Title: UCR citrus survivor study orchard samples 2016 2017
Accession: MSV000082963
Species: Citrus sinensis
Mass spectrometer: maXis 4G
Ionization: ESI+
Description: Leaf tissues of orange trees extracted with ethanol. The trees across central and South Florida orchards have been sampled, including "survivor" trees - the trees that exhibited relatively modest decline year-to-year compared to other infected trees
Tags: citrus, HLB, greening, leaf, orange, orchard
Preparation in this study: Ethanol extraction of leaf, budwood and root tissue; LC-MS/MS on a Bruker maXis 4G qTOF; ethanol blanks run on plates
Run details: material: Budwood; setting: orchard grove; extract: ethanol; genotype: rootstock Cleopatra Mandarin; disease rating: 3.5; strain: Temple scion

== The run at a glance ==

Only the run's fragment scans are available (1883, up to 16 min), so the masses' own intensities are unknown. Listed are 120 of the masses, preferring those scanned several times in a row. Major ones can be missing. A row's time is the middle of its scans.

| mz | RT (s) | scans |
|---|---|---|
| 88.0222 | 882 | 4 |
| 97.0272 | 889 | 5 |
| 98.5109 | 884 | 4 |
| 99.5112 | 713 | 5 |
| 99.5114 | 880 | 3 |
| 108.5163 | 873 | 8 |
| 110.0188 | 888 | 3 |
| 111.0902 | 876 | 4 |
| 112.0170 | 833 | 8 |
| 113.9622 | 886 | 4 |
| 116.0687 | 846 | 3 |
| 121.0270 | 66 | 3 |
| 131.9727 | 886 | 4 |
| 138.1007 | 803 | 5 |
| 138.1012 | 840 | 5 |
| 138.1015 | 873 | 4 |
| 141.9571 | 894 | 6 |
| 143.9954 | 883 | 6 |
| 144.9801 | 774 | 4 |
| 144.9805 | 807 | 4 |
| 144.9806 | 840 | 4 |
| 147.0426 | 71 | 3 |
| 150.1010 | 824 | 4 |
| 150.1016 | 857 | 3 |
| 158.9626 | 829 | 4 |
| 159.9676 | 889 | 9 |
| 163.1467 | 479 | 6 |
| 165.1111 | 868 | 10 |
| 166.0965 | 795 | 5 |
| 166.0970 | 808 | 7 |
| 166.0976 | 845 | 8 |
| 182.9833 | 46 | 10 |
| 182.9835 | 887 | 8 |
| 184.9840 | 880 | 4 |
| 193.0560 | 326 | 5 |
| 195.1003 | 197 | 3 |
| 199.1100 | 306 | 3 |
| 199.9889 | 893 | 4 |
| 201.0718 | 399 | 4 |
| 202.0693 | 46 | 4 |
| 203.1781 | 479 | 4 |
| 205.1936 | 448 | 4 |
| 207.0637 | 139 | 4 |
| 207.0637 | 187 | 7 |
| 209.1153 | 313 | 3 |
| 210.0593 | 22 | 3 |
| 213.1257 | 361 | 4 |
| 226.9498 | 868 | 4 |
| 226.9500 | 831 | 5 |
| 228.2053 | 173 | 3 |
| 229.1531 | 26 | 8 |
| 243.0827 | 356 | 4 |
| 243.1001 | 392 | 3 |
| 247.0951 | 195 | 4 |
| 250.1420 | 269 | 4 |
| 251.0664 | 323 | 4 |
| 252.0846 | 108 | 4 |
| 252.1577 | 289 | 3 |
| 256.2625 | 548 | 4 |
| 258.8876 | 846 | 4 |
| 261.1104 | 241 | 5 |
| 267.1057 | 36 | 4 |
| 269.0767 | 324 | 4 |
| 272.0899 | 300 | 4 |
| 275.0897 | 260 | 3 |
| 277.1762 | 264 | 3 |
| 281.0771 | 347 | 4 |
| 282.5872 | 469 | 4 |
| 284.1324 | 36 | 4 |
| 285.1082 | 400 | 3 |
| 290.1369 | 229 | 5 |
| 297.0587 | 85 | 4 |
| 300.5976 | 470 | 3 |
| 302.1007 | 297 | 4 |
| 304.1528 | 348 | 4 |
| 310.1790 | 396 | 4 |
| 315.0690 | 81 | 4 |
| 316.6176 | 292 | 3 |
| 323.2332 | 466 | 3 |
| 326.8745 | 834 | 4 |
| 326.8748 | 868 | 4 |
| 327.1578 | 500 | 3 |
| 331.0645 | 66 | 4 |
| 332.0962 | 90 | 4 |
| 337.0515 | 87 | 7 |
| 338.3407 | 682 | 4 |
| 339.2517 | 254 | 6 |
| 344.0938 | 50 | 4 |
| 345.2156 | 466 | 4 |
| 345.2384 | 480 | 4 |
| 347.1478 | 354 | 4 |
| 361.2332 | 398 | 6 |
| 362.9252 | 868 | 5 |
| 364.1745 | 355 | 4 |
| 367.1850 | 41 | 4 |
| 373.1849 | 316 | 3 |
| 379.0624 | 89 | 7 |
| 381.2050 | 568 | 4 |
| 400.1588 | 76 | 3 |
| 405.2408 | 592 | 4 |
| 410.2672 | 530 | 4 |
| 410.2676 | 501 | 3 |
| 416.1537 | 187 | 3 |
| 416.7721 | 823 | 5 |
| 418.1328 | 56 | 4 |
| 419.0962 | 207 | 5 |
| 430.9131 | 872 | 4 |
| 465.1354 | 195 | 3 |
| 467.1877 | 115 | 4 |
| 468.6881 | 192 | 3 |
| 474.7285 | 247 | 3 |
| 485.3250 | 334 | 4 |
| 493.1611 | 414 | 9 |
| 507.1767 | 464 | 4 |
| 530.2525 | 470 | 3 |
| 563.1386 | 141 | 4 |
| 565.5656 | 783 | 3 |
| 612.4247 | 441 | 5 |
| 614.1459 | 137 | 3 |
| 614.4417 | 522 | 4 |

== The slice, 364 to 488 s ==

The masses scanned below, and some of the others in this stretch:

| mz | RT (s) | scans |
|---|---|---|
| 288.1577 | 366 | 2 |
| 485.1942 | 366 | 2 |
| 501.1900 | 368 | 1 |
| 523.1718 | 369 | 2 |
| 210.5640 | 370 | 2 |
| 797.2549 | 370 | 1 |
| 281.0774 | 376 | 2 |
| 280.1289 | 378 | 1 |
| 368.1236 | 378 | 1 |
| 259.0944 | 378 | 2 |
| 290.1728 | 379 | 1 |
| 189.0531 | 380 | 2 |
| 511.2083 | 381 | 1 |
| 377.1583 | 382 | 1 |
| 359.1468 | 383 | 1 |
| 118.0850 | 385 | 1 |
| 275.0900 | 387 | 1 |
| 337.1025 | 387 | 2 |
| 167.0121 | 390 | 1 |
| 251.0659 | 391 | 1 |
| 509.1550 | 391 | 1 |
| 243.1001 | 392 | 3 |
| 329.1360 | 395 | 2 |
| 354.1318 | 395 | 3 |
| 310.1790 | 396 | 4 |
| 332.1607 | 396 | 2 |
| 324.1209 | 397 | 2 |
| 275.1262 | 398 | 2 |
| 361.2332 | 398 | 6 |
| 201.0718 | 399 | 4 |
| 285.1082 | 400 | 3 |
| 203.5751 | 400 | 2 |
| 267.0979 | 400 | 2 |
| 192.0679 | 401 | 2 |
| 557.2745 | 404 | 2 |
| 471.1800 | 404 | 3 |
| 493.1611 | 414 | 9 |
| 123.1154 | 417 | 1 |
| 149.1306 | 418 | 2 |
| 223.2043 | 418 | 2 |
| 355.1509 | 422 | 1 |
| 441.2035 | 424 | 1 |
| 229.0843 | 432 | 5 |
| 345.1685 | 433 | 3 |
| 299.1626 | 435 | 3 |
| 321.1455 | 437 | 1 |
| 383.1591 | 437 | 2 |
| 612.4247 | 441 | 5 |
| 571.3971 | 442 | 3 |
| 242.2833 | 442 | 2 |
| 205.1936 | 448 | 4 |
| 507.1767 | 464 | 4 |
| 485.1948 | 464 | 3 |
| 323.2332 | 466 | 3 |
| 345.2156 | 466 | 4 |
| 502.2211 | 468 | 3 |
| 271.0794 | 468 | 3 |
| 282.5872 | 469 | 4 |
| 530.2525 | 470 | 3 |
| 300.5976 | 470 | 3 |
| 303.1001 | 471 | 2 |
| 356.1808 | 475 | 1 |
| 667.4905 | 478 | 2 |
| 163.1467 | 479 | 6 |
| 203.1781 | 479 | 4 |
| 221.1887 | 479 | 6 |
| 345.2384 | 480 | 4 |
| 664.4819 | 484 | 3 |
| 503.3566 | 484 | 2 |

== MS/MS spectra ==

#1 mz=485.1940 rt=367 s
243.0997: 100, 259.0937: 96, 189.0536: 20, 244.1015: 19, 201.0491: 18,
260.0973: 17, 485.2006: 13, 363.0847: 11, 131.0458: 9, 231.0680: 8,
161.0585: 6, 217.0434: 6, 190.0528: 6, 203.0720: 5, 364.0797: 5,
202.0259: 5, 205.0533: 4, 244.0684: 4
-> Ion formula probably C30H29O6+. Confidence 0.83. Likely class: Coumarins and derivatives. This scan alone may not settle the call.
Peaks:
m/z 363.0847 C21H15O6+ (C9H14 lost)
m/z 259.0937 C15H15O4+
m/z 243.0997 C15H15O3+
m/z 189.0536 C11H9O3+
m/z 161.0585 C10H9O2+

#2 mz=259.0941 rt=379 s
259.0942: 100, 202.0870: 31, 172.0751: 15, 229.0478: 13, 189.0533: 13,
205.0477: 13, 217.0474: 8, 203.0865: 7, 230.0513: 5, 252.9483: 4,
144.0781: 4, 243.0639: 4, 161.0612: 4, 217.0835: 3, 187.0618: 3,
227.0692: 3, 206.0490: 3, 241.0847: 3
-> Ion C15H15O4+, likely [M+H]+ of C15H14O4; structure open.

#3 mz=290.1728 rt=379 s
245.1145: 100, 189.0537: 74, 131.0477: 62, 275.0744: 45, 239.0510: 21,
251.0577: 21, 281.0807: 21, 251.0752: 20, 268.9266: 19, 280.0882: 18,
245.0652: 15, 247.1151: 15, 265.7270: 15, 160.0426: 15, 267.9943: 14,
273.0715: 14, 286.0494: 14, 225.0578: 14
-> Composition C17H24NO3+; not identified further. This scan alone may not settle the call. Some main peaks are unassigned, so the spectrum may be mixed.

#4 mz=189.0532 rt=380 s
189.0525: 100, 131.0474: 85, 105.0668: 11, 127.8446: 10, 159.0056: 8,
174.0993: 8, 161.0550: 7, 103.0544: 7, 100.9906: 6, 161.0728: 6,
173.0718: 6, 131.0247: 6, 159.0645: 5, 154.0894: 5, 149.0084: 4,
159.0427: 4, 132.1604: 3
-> Ion formula probably C11H9O3+. This scan alone may not settle the call. Confidence 0.81.
Peaks:
m/z 189.0525 precursor
m/z 159.0427 C10H7O2+ (CH2O lost)
m/z 131.0474 C9H7O+ (C2H2O2 lost)
m/z 103.0544 C8H7+ (C3H2O3 lost)

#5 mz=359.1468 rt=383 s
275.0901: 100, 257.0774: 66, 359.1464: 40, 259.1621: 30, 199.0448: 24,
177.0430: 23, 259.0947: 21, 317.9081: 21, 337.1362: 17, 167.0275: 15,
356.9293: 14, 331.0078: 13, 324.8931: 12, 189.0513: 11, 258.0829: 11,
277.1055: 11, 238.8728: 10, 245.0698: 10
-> Ion formula probably C20H23O6+. Another ion of the same compound would help confirm this.

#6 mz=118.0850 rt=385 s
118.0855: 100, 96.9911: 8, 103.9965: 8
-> Ion formula probably C5H12NO2+. This scan alone may not settle the call.

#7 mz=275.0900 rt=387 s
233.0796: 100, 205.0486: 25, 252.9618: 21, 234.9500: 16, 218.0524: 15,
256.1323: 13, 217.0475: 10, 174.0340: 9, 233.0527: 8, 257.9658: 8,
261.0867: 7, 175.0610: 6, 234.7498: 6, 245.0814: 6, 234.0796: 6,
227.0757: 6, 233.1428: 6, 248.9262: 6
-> Ion C15H15O5+, likely [M+H]+ of C15H14O5; structure open. This scan alone may not settle the call. Confidence 0.76.
Peaks:
m/z 233.0796 C13H13O4+ (C2H2O lost)
m/z 217.0475 C12H9O4+ (C3H6O lost)
m/z 205.0486 C11H9O4+ (C4H6O lost)

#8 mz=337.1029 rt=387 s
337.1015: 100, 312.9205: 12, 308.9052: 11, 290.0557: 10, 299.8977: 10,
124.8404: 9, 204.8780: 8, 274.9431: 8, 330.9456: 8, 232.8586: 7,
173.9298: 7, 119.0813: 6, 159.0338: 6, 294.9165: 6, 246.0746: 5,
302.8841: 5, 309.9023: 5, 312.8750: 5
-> Ion formula probably C18H18NaO5+. Another ion of the same compound would help confirm this.

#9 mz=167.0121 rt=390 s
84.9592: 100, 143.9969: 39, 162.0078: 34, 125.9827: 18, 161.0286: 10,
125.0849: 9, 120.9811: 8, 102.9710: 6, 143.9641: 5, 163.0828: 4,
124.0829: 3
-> Likely inorganic or metal-containing ion. Confidence 0.80.

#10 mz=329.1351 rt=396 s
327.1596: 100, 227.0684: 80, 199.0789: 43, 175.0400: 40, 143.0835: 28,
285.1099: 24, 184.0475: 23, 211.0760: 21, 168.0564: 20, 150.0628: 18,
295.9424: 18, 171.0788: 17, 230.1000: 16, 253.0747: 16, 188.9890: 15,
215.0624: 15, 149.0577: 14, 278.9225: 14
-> Composition C19H21O5+; not identified further. This scan alone may not settle the call. Some main peaks are unassigned, so the spectrum may be mixed.

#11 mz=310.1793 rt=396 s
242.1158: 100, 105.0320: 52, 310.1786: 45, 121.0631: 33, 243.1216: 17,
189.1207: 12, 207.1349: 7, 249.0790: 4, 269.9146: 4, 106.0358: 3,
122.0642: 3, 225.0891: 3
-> Composition C20H24NO2+; not identified further. Confidence 1.00. Likely class: Benzene and substituted derivatives.
Peaks:
m/z 310.1786 precursor
m/z 242.1158 C15H16NO2+ (C5H8 lost)
m/z 207.1349 C13H19O2+ (C7H5N lost)
m/z 121.0631 C8H9O+ (C12H15NO lost)
m/z 105.0320 C7H5O+

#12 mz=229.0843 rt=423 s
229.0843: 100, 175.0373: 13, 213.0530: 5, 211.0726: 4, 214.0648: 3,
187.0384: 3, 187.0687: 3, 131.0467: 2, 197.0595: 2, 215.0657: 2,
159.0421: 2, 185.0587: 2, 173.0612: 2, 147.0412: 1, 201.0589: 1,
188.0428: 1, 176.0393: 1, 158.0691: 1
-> Ion C14H13O3+, likely [M+H]+ of C14H12O3; structure open. Confidence 0.93.
Peaks:
m/z 229.0843 precursor
m/z 213.0530 C13H9O3+ (CH4 lost)
m/z 211.0726 C14H11O2+ (H2O lost)
m/z 197.0595 C13H9O2+ (CH4O lost)
m/z 187.0384 C11H7O3+ (C3H6 lost)
m/z 185.0587 C12H9O2+ (C2H4O lost)
m/z 175.0373 C10H7O3+ (C4H6 lost)
m/z 159.0421 C10H7O2+ (C4H6O lost)
m/z 131.0467 C9H7O+ (C5H6O2 lost)
Chance of each structure for C14H12O3 [M+H]+:
Seselin, CC1(C)C=Cc2c(ccc3ccc(=O)oc23)O1 19%
Xanthyletin, CC1(C)C=Cc2cc3ccc(=O)oc3cc2O1 11%
something else 70%

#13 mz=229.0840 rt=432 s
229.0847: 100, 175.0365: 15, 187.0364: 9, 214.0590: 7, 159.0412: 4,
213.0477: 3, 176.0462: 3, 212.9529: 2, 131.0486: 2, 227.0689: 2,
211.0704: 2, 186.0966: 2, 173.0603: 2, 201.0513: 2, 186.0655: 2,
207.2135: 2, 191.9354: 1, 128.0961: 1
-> Ion C14H13O3+, likely [M+H]+ of C14H12O3; structure open. Confidence 0.92.
Peaks:
m/z 229.0847 precursor
m/z 201.0513 C12H9O3+ (C2H4 lost)
m/z 187.0364 C11H7O3+ (C3H6 lost)
m/z 175.0365 C10H7O3+ (C4H6 lost)
m/z 159.0412 C10H7O2+ (C4H6O lost)
m/z 131.0486 C9H7O+ (C5H6O2 lost)
Chance of each structure for C14H12O3 [M+H]+:
Seselin, CC1(C)C=Cc2c(ccc3ccc(=O)oc23)O1 18%
Xanthyletin, CC1(C)C=Cc2cc3ccc(=O)oc3cc2O1 11%
something else 71%

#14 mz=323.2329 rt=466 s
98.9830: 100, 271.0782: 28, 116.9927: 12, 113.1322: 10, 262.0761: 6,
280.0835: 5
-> Tentatively Bis(2-ethylhexyl) phosphate, CCCCC(CC)COP(=O)(O)OCC(CC)CCCC (C16H35O4P, [M+H]+). Confidence 0.61. Likely class: Organic phosphoric acids and derivatives.
Peaks:
m/z 113.1322 C8H17+
m/z 98.9830 H4O4P+
Chance of each structure for C16H35O4P [M+H]+:
Bis(2-ethylhexyl) phosphate, CCCCC(CC)COP(=O)(O)OCC(CC)CCCC 61%
something else 39%

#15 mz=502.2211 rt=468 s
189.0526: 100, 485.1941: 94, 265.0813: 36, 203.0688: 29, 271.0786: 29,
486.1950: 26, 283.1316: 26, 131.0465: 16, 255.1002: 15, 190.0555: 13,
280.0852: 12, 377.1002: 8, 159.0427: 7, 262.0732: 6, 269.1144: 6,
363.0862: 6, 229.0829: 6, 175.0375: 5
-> Ion C30H32NO6+, likely [M+NH4]+ of C30H28O6; structure open. Confidence 0.99. Likely class: Coumarins and derivatives.
Peaks:
m/z 485.1941 C30H29O6+ (NH3 lost)
m/z 377.1002 C22H17O6+ (C8H15N lost)
m/z 283.1316 C18H19O3+
m/z 269.1144 C17H17O3+
m/z 265.0813 C17H13O3+
m/z 255.1002 C16H15O3+
m/z 229.0829 C14H13O3+
m/z 203.0688 C12H11O3+
m/z 189.0526 C11H9O3+
m/z 175.0375 C10H7O3+
m/z 159.0427 C10H7O2+
m/z 131.0465 C9H7O+

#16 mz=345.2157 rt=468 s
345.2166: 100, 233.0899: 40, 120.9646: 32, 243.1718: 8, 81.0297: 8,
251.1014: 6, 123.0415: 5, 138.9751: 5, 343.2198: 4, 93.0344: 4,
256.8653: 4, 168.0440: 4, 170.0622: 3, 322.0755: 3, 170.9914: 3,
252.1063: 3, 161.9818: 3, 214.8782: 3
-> Appears at about the same time as scan 14, and the two masses fit one molecule, C16H35O4P, as [M+H]+ there and [M+Na]+ here. Tentatively Bis(2-ethylhexyl) phosphate, CCCCC(CC)COP(=O)(O)OCC(CC)CCCC (C16H35O4P, [M+Na]+). Confidence 0.58.
Peaks:
m/z 345.2166 precursor
m/z 233.0899 C8H19NaO4P+ (C8H16 lost)
m/z 81.0297 C3H6NaO+
Chance of each structure for C16H35O4P [M+Na]+:
Bis(2-ethylhexyl) phosphate, CCCCC(CC)COP(=O)(O)OCC(CC)CCCC 58%
something else 42%

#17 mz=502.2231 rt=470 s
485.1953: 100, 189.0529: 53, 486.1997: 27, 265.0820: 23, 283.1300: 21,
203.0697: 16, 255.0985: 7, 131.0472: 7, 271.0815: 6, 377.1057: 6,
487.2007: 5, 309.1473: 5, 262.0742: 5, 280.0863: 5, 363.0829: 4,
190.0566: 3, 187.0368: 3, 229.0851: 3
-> Ion C30H32NO6+, likely [M+NH4]+ of C30H28O6; structure open. Confidence 0.99. Likely class: Coumarins and derivatives.
Peaks:
m/z 485.1953 C30H29O6+ (NH3 lost)
m/z 363.0829 C21H15O6+ (C9H17N lost)
m/z 309.1473 C20H21O3+ (C10H11NO3 lost)
m/z 283.1300 C18H19O3+
m/z 265.0820 C17H13O3+
m/z 255.0985 C16H15O3+
m/z 203.0697 C12H11O3+
m/z 189.0529 C11H9O3+
m/z 131.0472 C9H7O+

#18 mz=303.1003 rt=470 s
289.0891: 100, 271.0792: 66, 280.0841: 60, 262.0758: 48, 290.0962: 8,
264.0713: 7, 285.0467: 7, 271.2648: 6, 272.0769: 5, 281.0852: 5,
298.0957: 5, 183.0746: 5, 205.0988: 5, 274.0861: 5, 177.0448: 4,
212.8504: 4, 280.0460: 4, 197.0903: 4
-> Likely metal adduct ion. Confidence 0.60.

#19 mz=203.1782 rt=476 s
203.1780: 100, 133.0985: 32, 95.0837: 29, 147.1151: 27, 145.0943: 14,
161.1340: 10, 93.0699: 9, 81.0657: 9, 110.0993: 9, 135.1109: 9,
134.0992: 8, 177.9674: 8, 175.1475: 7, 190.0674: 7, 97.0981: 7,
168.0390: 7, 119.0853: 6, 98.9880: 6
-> Composition C15H23+; not identified further.

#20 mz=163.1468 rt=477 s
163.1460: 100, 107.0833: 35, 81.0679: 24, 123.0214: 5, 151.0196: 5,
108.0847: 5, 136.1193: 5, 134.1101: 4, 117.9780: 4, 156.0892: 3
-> Composition C12H19+; not identified further. This scan alone may not settle the call. Confidence 0.98.
Peaks:
m/z 163.1460 precursor
m/z 107.0833 C8H11+ (C4H8 lost)
m/z 81.0679 C6H9+ (C6H10 lost)

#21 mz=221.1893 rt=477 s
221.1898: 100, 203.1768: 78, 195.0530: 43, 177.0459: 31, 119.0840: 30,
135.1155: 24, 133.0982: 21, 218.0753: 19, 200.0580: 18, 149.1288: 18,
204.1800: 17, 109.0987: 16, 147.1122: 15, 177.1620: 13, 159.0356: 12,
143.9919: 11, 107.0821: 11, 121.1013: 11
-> Composition C15H25O+; not identified further. Some main peaks are unassigned, so the spectrum may be mixed.

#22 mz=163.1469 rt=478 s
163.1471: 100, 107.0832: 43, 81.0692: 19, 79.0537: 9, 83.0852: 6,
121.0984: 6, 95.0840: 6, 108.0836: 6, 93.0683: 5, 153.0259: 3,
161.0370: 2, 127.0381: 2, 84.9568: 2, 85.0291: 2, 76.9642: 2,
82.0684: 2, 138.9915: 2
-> Composition C12H19+; not identified further. Confidence 1.00.
Peaks:
m/z 163.1471 precursor
m/z 107.0832 C8H11+ (C4H8 lost)
m/z 95.0840 C7H11+ (C5H8 lost)
m/z 93.0683 C7H9+ (C5H10 lost)
m/z 83.0852 C6H11+ (C6H8 lost)
m/z 81.0692 C6H9+ (C6H10 lost)
m/z 79.0537 C6H7+ (C6H12 lost)

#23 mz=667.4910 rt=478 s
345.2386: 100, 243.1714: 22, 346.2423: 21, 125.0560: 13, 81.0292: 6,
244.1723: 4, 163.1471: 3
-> Ion formula probably C40H68NaO6+. Confidence 0.57.
Peaks:
m/z 125.0560 C5H10NaO2+
m/z 81.0292 C3H6NaO+

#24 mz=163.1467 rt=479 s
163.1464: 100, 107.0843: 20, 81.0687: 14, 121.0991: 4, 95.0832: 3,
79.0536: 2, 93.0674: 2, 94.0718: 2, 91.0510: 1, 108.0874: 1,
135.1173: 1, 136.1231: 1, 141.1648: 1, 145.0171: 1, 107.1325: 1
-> Composition C12H19+; not identified further. Confidence 1.00.
Peaks:
m/z 163.1464 precursor
m/z 121.0991 C9H13+ (C3H6 lost)
m/z 107.0843 C8H11+ (C4H8 lost)
m/z 95.0832 C7H11+ (C5H8 lost)
m/z 81.0687 C6H9+ (C6H10 lost)
m/z 79.0536 C6H7+ (C6H12 lost)

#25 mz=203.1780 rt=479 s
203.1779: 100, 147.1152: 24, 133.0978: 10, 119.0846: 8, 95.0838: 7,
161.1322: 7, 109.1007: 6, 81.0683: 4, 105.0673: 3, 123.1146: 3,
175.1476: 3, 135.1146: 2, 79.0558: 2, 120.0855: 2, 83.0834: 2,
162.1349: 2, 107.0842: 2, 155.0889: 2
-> Composition C15H23+; not identified further. Confidence 1.00.
Peaks:
m/z 203.1779 precursor
m/z 175.1476 C13H19+ (C2H4 lost)
m/z 161.1322 C12H17+ (C3H6 lost)
m/z 147.1152 C11H15+ (C4H8 lost)
m/z 135.1146 C10H15+ (C5H8 lost)
m/z 123.1146 C9H15+ (C6H8 lost)
m/z 119.0846 C9H11+ (C6H12 lost)
m/z 109.1007 C8H13+ (C7H10 lost)
m/z 107.0842 C8H11+ (C7H12 lost)
m/z 95.0838 C7H11+ (C8H12 lost)
m/z 83.0834 C6H11+ (C9H12 lost)
m/z 81.0683 C6H9+ (C9H14 lost)

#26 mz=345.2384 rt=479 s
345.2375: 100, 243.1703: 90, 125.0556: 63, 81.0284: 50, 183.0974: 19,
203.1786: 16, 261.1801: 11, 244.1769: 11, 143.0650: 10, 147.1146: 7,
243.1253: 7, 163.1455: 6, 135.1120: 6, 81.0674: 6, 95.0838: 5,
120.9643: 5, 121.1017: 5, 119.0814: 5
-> Ion C20H34NaO3+, likely [M+Na]+ of C20H34O3; structure open. Confidence 0.83.
Peaks:
m/z 345.2375 precursor
m/z 203.1786 C15H23+ (C5H11NaO3 lost)
m/z 183.0974 C8H16NaO3+ (C12H18 lost)
m/z 147.1146 C11H15+ (C9H19NaO3 lost)
m/z 125.0556 C5H10NaO2+
m/z 95.0838 C7H11+
Chance of each structure for C20H34O3 [M+Na]+:
CC(C)CC(=O)OC1CC2(C)OC(C)(C)C1CC1C(C)CCC12 11%
CC1=CCC2(C)CCC(O)(C(C)C)C2C(OC(=O)CC(C)C)C1 5%
CCC(C)C(=O)OC(C)(C)C12CC3CC(C1)C(C(C)(C)O)(C3)C2 4%
something else 80%

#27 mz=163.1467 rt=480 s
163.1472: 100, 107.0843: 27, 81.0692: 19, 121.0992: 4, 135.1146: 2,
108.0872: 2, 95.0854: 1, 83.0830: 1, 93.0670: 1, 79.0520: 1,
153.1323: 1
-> Composition C12H19+; not identified further. Confidence 1.00.
Peaks:
m/z 163.1472 precursor
m/z 135.1146 C10H15+ (C2H4 lost)
m/z 121.0992 C9H13+ (C3H6 lost)
m/z 107.0843 C8H11+ (C4H8 lost)
m/z 95.0854 C7H11+ (C5H8 lost)
m/z 81.0692 C6H9+ (C6H10 lost)

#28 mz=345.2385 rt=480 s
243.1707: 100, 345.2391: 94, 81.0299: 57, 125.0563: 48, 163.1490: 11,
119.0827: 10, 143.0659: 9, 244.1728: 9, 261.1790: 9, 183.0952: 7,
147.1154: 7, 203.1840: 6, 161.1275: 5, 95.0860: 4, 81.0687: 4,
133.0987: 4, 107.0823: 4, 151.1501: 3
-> Ion C20H34NaO3+, likely [M+Na]+ of C20H34O3; structure open. Confidence 0.85.
Peaks:
m/z 345.2391 precursor
m/z 261.1790 C15H26NaO2+ (C5H8O lost)
m/z 147.1154 C11H15+ (C9H19NaO3 lost)
m/z 143.0659 C5H12NaO3+
m/z 125.0563 C5H10NaO2+
m/z 95.0860 C7H11+
m/z 81.0299 C3H6NaO+
Chance of each structure for C20H34O3 [M+Na]+:
CC(C)CC(=O)OC1CC2(C)OC(C)(C)C1CC1C(C)CCC12 11%
CC1=CCC2(C)CCC(O)(C(C)C)C2C(OC(=O)CC(C)C)C1 5%
CCC(C)C(=O)OC(C)(C)C12CC3CC(C1)C(C(C)(C)O)(C3)C2 4%
something else 80%

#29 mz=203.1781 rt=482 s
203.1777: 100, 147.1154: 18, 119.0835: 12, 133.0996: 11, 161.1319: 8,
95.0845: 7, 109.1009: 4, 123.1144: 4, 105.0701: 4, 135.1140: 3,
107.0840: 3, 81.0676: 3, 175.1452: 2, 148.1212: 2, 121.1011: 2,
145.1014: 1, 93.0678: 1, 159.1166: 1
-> Composition C15H23+; not identified further. Confidence 1.00.
Peaks:
m/z 203.1777 precursor
m/z 175.1452 C13H19+ (C2H4 lost)
m/z 161.1319 C12H17+ (C3H6 lost)
m/z 159.1166 C12H15+ (C3H8 lost)
m/z 147.1154 C11H15+ (C4H8 lost)
m/z 133.0996 C10H13+ (C5H10 lost)
m/z 123.1144 C9H15+ (C6H8 lost)
m/z 121.1011 C9H13+ (C6H10 lost)
m/z 119.0835 C9H11+ (C6H12 lost)
m/z 109.1009 C8H13+ (C7H10 lost)
m/z 107.0840 C8H11+ (C7H12 lost)
m/z 105.0701 C8H9+ (C7H14 lost)
m/z 95.0845 C7H11+ (C8H12 lost)
m/z 93.0678 C7H9+ (C8H14 lost)

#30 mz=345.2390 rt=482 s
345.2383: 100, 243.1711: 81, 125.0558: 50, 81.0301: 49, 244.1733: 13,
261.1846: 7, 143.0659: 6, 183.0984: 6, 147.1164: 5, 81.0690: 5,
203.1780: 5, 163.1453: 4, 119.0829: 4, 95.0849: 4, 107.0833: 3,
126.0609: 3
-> Ion C20H34NaO3+, likely [M+Na]+ of C20H34O3; structure open. Confidence 0.85.
Peaks:
m/z 345.2383 precursor
m/z 261.1846 C17H25O2+
m/z 203.1780 C15H23+ (C5H11NaO3 lost)
m/z 147.1164 C11H15+ (C9H19NaO3 lost)
m/z 143.0659 C5H12NaO3+
m/z 125.0558 C5H10NaO2+
m/z 95.0849 C7H11+
m/z 81.0690 C6H9+
m/z 81.0301 C3H6NaO+
Chance of each structure for C20H34O3 [M+Na]+:
CC(C)CC(=O)OC1CC2(C)OC(C)(C)C1CC1C(C)CCC12 11%
CC1=CCC2(C)CCC(O)(C(C)C)C2C(OC(=O)CC(C)C)C1 5%
CCC(C)C(=O)OC(C)(C)C12CC3CC(C1)C(C(C)(C)O)(C3)C2 4%
something else 80%

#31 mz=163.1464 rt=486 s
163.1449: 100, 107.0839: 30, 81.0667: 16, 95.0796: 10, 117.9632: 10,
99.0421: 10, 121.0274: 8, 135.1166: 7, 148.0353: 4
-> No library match. Formula: undetermined. Neutral losses: C4H8 to 107.0839. By mass alone: 135.1166 C10H15+.

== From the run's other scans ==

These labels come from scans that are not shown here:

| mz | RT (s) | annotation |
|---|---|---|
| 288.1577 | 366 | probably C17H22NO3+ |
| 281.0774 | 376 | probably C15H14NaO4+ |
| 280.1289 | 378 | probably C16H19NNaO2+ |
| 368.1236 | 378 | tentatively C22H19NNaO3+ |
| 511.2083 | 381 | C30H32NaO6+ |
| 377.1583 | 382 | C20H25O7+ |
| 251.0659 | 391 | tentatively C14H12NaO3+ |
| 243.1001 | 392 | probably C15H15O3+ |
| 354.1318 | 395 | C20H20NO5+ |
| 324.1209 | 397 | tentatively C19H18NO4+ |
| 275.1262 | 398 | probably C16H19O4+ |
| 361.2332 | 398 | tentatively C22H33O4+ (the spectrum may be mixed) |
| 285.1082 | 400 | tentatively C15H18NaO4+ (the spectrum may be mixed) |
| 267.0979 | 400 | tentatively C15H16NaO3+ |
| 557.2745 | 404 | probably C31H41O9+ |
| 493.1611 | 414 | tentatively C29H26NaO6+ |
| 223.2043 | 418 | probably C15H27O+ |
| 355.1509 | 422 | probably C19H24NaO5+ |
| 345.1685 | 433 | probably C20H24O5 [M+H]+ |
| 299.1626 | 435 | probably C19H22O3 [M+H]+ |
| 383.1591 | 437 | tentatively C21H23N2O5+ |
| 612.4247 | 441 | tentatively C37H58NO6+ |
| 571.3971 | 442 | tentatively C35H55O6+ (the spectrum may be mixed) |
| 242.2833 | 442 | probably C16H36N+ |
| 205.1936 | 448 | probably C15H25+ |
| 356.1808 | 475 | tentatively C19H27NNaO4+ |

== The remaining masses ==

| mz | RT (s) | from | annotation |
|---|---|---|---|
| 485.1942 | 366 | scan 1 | tentatively C30H29O6+ |
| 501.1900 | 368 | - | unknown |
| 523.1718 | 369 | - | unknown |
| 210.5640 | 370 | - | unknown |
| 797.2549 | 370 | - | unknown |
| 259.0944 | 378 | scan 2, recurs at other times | probably C15H14O4 [M+H]+ (perhaps background, or a peak's tail) |
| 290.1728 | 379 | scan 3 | probably C17H24NO3+ (the spectrum may be mixed) |
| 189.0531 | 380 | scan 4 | tentatively C11H9O3+ |
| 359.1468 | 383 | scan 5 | tentatively C20H23O6+ |
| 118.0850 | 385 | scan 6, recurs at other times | tentatively C5H12NO2+ (perhaps background, or a peak's tail) |
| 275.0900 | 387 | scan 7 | probably C15H14O5 [M+H]+ |
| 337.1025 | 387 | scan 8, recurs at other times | tentatively C18H18NaO5+ (perhaps background, or a peak's tail) |
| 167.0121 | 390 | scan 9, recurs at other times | probably an inorganic or metal-containing ion (perhaps background, or a peak's tail) |
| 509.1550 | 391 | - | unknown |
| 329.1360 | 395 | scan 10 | probably C19H21O5+ (the spectrum may be mixed) |
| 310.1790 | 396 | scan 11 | C20H24NO2+ |
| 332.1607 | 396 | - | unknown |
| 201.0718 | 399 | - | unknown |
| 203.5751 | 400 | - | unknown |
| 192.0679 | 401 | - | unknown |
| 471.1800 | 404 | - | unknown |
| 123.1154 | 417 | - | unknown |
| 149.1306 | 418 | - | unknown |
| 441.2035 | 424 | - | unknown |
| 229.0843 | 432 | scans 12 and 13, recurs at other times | probably C14H12O3 [M+H]+ (perhaps background, or a peak's tail) |
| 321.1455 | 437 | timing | probably [M+Na]+ of the molecule that gives 299.1626 (C19H22O3) |
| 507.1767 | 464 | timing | probably [M+Na]+ of the molecule that gives 502.2211 (C30H28O6) |
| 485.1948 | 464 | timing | probably [M+H]+ of the molecule that gives 502.2211 (C30H28O6) |
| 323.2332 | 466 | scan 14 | tentatively Bis(2-ethylhexyl) phosphate, C16H35O4P [M+H]+, usually a lab contaminant |
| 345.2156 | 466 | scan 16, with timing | probably [M+Na]+ of the molecule that gives 323.2332 (tentatively Bis(2-ethylhexyl) phosphate), usually a lab contaminant |
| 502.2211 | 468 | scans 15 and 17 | probably C30H28O6 [M+NH4]+ |
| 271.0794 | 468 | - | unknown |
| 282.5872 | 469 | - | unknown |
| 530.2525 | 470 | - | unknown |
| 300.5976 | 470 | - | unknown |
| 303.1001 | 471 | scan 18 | probably a metal adduct ion |
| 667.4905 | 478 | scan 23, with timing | probably [2M+Na]+ of the molecule that gives 345.2384 (C20H34O3) |
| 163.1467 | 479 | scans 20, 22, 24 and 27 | probably C12H19+ |
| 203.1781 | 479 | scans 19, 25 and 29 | probably C15H23+ |
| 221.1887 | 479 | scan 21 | probably C15H25O+ (the spectrum may be mixed) |
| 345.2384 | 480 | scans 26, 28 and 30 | probably C20H34O3 [M+Na]+ |
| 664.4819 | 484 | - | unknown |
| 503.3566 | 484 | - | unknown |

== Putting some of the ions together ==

- At 435 s, 2 masses probably come from one molecule, C19H22O3: 299.1626 [M+H]+ and 321.1455 [M+Na]+.
- At 466 s, 2 masses probably come from one molecule, tentatively Bis(2-ethylhexyl) phosphate (C16H35O4P), usually a lab contaminant: 323.2332 [M+H]+ and 345.2156 [M+Na]+.
- At 468 s, 3 masses probably come from one molecule, C30H28O6: 502.2211 [M+NH4]+, 485.1948 [M+H]+ and 507.1767 [M+Na]+.
- At 480 s, 2 masses probably come from one molecule, C20H34O3: 345.2384 [M+Na]+ and 667.4905 [2M+Na]+.